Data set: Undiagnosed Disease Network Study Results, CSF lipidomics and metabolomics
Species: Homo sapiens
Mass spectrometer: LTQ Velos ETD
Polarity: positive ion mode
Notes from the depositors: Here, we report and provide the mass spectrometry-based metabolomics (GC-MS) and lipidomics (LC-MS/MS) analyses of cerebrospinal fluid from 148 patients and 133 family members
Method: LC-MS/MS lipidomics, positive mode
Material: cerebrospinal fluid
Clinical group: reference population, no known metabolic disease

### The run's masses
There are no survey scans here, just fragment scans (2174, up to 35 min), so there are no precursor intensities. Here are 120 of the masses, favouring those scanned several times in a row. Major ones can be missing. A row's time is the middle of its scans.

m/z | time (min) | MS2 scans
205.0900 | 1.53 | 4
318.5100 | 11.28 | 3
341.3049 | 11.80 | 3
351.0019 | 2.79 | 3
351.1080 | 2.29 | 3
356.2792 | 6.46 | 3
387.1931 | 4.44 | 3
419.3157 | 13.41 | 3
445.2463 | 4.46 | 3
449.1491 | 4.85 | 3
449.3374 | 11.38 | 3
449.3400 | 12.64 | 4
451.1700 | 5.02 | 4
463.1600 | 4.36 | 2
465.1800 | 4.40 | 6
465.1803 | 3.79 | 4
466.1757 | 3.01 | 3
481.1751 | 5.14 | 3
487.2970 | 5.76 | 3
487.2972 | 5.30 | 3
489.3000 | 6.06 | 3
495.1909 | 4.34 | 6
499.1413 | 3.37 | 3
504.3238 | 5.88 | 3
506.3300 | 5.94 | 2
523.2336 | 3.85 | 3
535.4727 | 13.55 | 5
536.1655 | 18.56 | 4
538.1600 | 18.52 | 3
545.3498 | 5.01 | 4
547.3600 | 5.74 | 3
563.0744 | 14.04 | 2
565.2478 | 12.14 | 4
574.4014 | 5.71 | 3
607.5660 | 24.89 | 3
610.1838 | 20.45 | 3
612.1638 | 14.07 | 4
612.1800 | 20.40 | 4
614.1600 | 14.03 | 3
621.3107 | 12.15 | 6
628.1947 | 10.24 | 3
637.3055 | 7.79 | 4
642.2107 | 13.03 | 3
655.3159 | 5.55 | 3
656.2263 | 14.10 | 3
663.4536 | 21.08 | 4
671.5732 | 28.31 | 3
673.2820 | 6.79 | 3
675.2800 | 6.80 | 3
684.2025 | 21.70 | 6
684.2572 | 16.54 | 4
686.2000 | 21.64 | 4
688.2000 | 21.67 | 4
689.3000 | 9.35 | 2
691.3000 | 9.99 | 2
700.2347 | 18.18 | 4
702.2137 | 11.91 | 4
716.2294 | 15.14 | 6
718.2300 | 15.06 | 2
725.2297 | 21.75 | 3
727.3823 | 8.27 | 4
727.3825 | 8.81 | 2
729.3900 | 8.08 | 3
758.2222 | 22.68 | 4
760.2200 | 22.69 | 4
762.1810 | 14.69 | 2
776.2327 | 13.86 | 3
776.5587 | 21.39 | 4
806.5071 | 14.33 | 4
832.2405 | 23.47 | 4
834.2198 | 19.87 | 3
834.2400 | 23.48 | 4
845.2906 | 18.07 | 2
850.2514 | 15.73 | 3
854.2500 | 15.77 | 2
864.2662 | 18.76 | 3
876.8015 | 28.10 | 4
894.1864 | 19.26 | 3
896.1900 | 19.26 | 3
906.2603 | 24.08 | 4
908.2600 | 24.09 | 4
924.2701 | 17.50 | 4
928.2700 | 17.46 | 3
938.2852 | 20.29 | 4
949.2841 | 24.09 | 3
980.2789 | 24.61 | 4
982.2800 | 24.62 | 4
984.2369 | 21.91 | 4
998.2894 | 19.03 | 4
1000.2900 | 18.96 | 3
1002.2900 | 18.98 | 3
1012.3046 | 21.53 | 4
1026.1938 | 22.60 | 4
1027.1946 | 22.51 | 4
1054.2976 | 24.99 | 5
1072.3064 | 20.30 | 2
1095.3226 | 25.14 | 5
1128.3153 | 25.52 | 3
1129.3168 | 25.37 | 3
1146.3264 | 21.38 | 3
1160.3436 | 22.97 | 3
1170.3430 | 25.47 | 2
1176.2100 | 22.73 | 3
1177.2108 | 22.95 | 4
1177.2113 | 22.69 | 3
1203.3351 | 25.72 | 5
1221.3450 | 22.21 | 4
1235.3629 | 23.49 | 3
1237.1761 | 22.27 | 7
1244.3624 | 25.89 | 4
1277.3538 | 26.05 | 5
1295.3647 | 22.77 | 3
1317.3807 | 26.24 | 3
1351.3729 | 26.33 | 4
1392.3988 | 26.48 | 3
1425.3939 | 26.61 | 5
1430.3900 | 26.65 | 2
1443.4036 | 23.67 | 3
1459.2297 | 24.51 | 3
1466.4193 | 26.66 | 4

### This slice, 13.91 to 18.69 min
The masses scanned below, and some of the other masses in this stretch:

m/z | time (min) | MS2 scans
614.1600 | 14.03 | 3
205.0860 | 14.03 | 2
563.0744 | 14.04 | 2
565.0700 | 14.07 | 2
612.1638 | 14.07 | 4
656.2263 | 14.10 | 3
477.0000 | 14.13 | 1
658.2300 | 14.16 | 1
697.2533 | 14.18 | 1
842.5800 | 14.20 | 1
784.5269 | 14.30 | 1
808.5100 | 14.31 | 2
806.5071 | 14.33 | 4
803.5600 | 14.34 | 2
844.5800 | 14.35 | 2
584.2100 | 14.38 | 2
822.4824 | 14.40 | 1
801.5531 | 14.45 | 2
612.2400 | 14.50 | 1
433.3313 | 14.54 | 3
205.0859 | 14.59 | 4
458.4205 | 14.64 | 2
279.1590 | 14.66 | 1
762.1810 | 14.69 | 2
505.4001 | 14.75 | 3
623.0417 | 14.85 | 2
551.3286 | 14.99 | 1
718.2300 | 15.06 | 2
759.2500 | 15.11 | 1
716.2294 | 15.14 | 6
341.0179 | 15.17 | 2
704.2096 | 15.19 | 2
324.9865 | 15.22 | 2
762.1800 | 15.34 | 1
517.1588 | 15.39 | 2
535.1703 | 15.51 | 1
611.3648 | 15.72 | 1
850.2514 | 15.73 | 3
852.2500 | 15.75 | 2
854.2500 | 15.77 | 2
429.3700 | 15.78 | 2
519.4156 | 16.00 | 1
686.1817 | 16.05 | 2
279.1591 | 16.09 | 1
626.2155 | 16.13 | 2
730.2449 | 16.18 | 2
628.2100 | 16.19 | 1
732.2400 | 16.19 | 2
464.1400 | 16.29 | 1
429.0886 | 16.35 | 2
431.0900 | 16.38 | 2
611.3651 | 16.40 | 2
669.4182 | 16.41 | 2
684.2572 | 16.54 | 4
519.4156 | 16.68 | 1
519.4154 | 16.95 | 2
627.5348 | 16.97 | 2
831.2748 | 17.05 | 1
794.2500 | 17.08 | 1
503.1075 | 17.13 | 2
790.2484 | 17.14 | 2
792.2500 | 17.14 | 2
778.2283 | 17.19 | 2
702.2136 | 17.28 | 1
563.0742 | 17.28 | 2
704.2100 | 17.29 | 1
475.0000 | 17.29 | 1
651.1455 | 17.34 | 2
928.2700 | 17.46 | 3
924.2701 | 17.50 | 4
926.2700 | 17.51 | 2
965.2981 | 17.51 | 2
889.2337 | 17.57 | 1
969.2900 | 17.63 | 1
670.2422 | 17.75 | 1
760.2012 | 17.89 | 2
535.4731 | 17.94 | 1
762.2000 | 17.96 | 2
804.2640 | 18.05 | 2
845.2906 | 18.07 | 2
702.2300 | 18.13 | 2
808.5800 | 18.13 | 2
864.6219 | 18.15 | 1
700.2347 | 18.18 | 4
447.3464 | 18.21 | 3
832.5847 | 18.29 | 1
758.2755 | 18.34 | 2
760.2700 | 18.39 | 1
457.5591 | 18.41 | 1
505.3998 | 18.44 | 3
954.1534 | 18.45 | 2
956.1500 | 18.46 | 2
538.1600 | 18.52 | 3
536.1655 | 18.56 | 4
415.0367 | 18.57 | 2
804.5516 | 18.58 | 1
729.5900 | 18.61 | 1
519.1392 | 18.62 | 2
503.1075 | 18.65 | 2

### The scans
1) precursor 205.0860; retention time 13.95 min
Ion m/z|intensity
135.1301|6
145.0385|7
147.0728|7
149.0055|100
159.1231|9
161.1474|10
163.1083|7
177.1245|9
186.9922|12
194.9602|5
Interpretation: Best ion formula, uncertain: C12H13O3+. A better scan would help confirm this. Much of the strong signal is not assigned to this ion.

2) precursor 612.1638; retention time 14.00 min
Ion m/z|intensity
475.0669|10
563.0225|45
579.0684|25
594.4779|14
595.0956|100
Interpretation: Reads as siloxane background ion. A better scan would help confirm this.

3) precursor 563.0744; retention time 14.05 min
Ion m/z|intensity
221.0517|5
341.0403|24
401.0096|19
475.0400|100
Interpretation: Reads as siloxane background ion. A better scan would help confirm this.

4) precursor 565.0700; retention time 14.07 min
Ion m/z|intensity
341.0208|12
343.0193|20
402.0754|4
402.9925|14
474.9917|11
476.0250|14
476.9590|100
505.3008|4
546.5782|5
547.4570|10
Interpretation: Reads as siloxane background ion. A better scan would help confirm this.

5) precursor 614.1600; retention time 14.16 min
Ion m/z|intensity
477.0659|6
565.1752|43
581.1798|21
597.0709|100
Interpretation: Reads as siloxane background ion. A better scan would help confirm this.

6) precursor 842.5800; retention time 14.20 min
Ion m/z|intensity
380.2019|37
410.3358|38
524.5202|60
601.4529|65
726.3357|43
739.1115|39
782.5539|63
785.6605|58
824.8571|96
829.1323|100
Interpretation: Best ion formula, uncertain: C50H76N5O6+. Another ion of the same compound would help confirm this. Much of the strong signal is not assigned to this ion.

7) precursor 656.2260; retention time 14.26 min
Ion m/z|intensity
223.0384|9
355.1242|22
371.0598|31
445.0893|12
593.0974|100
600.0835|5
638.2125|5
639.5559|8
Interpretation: Reads as siloxane background ion. A better scan would help confirm this.

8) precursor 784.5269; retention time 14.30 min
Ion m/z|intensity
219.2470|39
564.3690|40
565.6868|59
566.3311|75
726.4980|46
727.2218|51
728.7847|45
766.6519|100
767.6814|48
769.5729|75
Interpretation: Best ion formula, uncertain: C48H70N3O6+. Another ion of the same compound would help confirm this. Much of the strong signal is not assigned to this ion.

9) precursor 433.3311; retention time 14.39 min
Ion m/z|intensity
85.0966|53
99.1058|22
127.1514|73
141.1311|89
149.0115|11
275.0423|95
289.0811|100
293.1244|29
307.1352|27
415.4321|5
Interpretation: Best ion formula, uncertain: C27H45O4+. A better scan would help confirm this. Much of the strong signal is not assigned to this ion.

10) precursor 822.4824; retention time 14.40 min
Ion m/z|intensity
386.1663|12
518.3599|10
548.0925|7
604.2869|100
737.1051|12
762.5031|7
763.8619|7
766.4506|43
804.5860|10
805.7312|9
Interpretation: Best ion formula, uncertain: C48H69KN3O6+. Another ion of the same compound would help confirm this.

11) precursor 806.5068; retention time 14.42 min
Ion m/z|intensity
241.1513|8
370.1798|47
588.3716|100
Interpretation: Best ion formula, uncertain: C48H69N3NaO6+. A better scan would help confirm this.

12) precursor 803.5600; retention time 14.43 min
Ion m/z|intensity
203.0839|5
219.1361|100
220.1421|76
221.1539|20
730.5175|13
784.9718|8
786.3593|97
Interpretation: Best ion formula, uncertain: C48H73N4O6+. The selected precursor is its M+2 isotope peak.

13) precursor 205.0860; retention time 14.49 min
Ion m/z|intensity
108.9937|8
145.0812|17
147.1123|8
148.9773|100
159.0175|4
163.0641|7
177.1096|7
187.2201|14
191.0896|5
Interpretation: Best ion formula, uncertain: C12H13O3+. A better scan would help confirm this. Much of the strong signal is not assigned to this ion.

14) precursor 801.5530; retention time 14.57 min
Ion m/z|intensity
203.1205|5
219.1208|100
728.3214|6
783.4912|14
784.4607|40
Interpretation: Likely formula C48H69N3O6 ([M+NH4]+, ion C48H73N4O6+). Class: Benzene and substituted derivatives. Another ion of the same compound would help confirm this.

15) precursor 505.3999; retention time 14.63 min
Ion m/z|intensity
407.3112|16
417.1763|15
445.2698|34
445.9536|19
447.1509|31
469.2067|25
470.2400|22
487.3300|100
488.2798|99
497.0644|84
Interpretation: Best ion formula, uncertain: C30H53N2O4+. A better scan would help confirm this.

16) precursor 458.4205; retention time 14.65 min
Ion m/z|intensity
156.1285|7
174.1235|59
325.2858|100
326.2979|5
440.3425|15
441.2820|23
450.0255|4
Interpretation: Best ion formula, uncertain: C27H56NO4+. A better scan would help confirm this.

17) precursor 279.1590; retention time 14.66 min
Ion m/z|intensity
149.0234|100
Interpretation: Likely formula C16H22O4 ([M+H]+, ion C16H23O4+).
Ranked candidates for C16H22O4 [M+H]+: Dibutyl phthalate, CCCCOC(=O)c1ccccc1C(=O)OCCCC, p=0.30; Diisobutyl phthalate, CC(C)COC(=O)c1ccccc1C(=O)OCC(C)C, p=0.06; Octyl hydrogen phthalate, CCCCCCCCOC(=O)c1ccccc1C(=O)O, p=0.05; other, p=0.59
Fragment ions: 149.0234 = C8H5O3+

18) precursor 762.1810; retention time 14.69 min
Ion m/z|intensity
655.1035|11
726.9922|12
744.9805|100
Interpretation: Reads as siloxane background ion. A better scan would help confirm this.

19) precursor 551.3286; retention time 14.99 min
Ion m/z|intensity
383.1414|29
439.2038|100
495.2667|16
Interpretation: [M+H]+ of C34H47O4P; best candidate, uncertain: bis(2,4-ditert-butylphenyl) phenyl phosphate, CC(C)(C)c1ccc(OP(=O)(Oc2ccccc2)Oc2ccc(C(C)(C)C)cc2C(C)(C)C)c(C(C)(C)C)c1.
Ranked candidates for C34H47O4P [M+H]+: bis(2,4-ditert-butylphenyl) phenyl phosphate, CC(C)(C)c1ccc(OP(=O)(Oc2ccccc2)Oc2ccc(C(C)(C)C)cc2C(C)(C)C)c(C(C)(C)C)c1, p=0.55; other, p=0.45
Fragment ions: 495.2667 = C30H40O4P+ (loss of C4H8); 439.2038 = C26H32O4P+; 383.1414 = C22H24O4P+

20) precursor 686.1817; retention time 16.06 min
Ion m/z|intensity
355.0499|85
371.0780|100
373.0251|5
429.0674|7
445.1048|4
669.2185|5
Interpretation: Reads as siloxane background ion. A better scan would help confirm this.

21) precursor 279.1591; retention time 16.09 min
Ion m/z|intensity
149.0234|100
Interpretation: Likely formula C16H22O4 ([M+H]+, ion C16H23O4+). Class: Benzene and substituted derivatives.
Ranked candidates for C16H22O4 [M+H]+: Dibutyl phthalate, CCCCOC(=O)c1ccccc1C(=O)OCCCC, p=0.30; Diisobutyl phthalate, CC(C)COC(=O)c1ccccc1C(=O)OCC(C)C, p=0.06; Octyl hydrogen phthalate, CCCCCCCCOC(=O)c1ccccc1C(=O)O, p=0.05; other, p=0.59
Fragment ions: 149.0234 = C8H5O3+

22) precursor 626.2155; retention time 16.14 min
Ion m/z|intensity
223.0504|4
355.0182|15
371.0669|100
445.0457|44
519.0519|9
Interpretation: Reads as siloxane background ion. A better scan would help confirm this.

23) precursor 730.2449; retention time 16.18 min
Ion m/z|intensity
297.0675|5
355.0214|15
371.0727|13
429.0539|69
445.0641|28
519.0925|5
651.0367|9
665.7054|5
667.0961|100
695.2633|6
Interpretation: Reads as siloxane background ion. A better scan would help confirm this.

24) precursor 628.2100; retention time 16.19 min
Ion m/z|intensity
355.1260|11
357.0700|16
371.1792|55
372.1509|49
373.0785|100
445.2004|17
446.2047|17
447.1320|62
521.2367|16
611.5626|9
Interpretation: Reads as siloxane background ion. A better scan would help confirm this.

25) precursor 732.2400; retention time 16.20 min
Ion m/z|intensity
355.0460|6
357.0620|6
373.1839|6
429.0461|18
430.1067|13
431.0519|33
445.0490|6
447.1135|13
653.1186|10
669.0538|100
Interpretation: Reads as siloxane background ion. A better scan would help confirm this.

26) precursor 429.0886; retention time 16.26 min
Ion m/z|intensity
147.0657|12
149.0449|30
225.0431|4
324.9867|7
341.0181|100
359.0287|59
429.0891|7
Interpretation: Reads as siloxane background ion.

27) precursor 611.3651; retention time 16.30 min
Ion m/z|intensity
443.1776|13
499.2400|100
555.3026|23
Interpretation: Best ion formula, uncertain: C40H52O3P+. Class: Benzene and substituted derivatives.
Ranked candidates for C40H51O3P [M+H]+: CC(C)(C)c1ccc(OP(Oc2ccc(-c3ccccc3)cc2)Oc2ccc(C(C)(C)C)cc2C(C)(C)C)c(C(C)(C)C)c1 (in silico), p=0.10; other, p=0.90
Fragment ions: 555.3026 = C36H44O3P+ (loss of C4H8); 499.2400 = C32H36O3P+; 443.1776 = C28H28O3P+

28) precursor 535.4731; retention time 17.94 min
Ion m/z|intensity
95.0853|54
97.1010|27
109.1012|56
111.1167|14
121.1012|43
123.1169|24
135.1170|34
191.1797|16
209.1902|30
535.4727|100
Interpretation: Best ion formula, uncertain: C34H63O4+.
Fragment ions: 535.4727 = C34H63O4+ (precursor); 209.1902 = C14H25O+; 191.1797 = C14H23+; 135.1170 = C10H15+; 123.1169 = C9H15+; 121.1012 = C9H13+; 111.1167 = C8H15+; 109.1012 = C8H13+; 97.1010 = C7H13+; 95.0853 = C7H11+

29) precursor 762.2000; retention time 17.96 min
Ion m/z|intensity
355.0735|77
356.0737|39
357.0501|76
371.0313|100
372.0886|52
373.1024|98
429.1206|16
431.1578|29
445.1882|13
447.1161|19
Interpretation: Reads as siloxane background ion. A better scan would help confirm this.

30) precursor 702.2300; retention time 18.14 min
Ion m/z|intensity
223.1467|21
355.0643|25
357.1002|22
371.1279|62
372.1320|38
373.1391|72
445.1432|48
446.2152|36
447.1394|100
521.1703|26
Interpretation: Reads as siloxane background ion. A better scan would help confirm this.

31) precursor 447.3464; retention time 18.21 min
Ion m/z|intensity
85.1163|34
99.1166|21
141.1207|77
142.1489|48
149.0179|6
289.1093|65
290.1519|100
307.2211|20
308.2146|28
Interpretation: Best ion formula, uncertain: C28H47O4+. Much of the strong signal is not assigned to this ion.

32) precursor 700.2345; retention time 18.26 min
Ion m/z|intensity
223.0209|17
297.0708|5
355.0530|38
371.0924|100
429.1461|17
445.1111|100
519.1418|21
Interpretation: Reads as siloxane background ion. A better scan would help confirm this.

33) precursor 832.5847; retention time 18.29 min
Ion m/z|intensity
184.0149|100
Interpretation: Best ion formula, uncertain: C48H83NO8P+.

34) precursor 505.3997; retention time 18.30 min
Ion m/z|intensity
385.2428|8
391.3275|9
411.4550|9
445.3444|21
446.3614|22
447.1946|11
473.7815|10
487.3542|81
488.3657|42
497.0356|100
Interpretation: Best ion formula, uncertain: C30H53N2O4+. A better scan would help confirm this.

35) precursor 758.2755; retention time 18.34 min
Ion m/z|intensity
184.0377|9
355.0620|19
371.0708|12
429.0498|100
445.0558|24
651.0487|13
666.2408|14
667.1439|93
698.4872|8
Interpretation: Reads as siloxane background ion. A better scan would help confirm this.

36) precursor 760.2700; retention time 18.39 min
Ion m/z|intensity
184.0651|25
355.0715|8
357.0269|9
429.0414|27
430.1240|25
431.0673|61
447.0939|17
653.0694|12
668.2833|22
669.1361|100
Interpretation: Reads as siloxane background ion. A better scan would help confirm this.

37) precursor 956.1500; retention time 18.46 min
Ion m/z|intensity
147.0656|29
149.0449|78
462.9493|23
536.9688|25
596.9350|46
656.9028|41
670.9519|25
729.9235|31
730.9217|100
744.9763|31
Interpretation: Fragments with one fitting formula: 149.0449 C5H9O5+, 147.0656 C6H11O4+. No formula scored well. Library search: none.

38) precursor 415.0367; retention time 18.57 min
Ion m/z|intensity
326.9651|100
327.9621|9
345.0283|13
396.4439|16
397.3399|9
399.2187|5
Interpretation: Reads as inorganic or metal-containing ion. A better scan would help confirm this.

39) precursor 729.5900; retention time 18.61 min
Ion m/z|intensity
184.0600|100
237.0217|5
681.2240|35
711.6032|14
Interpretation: Best ion formula, uncertain: C41H82N2O6P+.

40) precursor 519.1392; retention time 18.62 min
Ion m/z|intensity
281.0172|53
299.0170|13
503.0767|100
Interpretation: Reads as siloxane background ion. A better scan would help confirm this.

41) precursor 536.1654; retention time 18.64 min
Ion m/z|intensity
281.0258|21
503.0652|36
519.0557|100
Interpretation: Reads as siloxane background ion. A better scan would help confirm this.

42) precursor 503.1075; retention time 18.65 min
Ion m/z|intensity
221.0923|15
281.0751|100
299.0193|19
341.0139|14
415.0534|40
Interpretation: Reads as siloxane background ion. A better scan would help confirm this.

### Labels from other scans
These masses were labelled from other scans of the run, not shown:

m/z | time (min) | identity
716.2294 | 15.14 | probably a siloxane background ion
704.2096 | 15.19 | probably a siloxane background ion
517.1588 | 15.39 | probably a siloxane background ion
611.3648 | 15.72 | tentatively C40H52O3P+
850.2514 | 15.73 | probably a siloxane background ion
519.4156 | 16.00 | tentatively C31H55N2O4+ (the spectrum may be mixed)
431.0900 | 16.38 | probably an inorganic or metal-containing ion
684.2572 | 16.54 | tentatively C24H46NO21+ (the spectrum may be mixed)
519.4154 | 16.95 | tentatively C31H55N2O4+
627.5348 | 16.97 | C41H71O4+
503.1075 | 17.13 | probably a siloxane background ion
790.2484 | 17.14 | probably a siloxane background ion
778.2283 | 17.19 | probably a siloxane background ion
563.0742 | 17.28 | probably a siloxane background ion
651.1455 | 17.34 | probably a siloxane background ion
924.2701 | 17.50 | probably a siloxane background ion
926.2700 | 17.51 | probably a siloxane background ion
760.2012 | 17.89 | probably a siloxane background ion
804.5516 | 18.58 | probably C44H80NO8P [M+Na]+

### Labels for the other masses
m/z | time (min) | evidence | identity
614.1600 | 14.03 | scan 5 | probably a siloxane background ion
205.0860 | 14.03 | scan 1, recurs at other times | tentatively C12H13O3+ (the spectrum may be mixed) (perhaps background, or a peak's tail)
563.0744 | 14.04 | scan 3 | probably a siloxane background ion
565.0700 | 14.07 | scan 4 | probably a siloxane background ion
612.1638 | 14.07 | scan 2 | probably a siloxane background ion
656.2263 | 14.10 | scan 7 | probably a siloxane background ion
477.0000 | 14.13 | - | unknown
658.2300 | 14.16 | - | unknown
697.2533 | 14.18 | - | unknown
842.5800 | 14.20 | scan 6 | tentatively C50H76N5O6+ (the spectrum may be mixed)
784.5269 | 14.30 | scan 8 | tentatively C48H70N3O6+ (the spectrum may be mixed)
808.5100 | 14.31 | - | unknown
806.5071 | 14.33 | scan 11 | tentatively C48H69N3NaO6+
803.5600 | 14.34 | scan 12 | perhaps an isotope peak of C48H73N4O6+
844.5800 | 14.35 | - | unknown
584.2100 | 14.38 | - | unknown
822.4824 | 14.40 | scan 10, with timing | probably [M+K]+ of the molecule that gives 801.5531 (C48H69N3O6)
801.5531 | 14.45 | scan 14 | probably C48H69N3O6 [M+NH4]+
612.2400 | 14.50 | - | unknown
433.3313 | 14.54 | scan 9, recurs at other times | tentatively C27H45O4+ (the spectrum may be mixed) (perhaps background, or a peak's tail)
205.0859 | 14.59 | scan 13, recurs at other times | tentatively C12H13O3+ (the spectrum may be mixed) (perhaps background, or a peak's tail)
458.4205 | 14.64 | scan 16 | tentatively C27H56NO4+
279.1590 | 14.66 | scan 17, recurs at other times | probably C16H22O4 [M+H]+ (perhaps background, or a peak's tail)
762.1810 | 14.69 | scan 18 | probably a siloxane background ion
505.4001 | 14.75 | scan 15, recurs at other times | tentatively C30H53N2O4+ (perhaps background, or a peak's tail)
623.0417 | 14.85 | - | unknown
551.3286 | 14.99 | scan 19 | tentatively bis(2,4-ditert-butylphenyl) phenyl phosphate, C34H47O4P [M+H]+, usually a lab contaminant
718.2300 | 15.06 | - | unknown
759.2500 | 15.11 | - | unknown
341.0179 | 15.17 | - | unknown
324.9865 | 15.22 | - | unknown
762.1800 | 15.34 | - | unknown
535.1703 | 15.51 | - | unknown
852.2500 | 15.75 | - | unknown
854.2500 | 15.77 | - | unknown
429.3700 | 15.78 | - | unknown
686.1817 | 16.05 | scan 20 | probably a siloxane background ion
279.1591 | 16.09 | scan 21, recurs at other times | probably C16H22O4 [M+H]+ (perhaps background, or a peak's tail)
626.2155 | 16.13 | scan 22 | probably a siloxane background ion
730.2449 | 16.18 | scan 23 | probably a siloxane background ion
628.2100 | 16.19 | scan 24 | probably a siloxane background ion
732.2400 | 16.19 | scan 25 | probably a siloxane background ion
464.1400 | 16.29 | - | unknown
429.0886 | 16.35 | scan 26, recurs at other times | probably a siloxane background ion (perhaps background, or a peak's tail)
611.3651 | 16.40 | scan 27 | tentatively C40H52O3P+
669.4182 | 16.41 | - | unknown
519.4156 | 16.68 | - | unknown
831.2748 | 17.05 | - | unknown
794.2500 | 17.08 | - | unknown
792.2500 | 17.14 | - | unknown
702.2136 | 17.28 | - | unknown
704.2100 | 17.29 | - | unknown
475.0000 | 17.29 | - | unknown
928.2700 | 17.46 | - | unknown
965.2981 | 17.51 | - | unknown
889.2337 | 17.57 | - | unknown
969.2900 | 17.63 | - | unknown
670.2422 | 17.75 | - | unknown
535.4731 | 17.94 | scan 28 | tentatively C34H63O4+
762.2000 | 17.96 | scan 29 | probably a siloxane background ion
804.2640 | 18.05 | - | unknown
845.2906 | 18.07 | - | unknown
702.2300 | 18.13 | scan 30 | probably a siloxane background ion
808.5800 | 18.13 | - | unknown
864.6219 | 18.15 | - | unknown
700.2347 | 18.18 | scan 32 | probably a siloxane background ion
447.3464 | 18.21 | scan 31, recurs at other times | tentatively C28H47O4+ (the spectrum may be mixed) (perhaps background, or a peak's tail)
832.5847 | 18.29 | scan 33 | tentatively C48H83NO8P+
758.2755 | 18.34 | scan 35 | probably a siloxane background ion
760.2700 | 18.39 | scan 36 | probably a siloxane background ion
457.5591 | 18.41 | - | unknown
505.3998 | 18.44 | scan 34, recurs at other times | tentatively C30H53N2O4+ (perhaps background, or a peak's tail)
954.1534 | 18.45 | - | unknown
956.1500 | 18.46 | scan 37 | unknown
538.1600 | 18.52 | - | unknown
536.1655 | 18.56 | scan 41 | probably a siloxane background ion
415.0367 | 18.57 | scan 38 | probably an inorganic or metal-containing ion
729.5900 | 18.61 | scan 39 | tentatively C41H82N2O6P+
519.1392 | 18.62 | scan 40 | probably a siloxane background ion
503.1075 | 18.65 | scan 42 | probably a siloxane background ion

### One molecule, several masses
- At 14.45 min, 2 masses probably come from one molecule, C48H69N3O6: 801.5531 [M+NH4]+ and 822.4824 [M+K]+.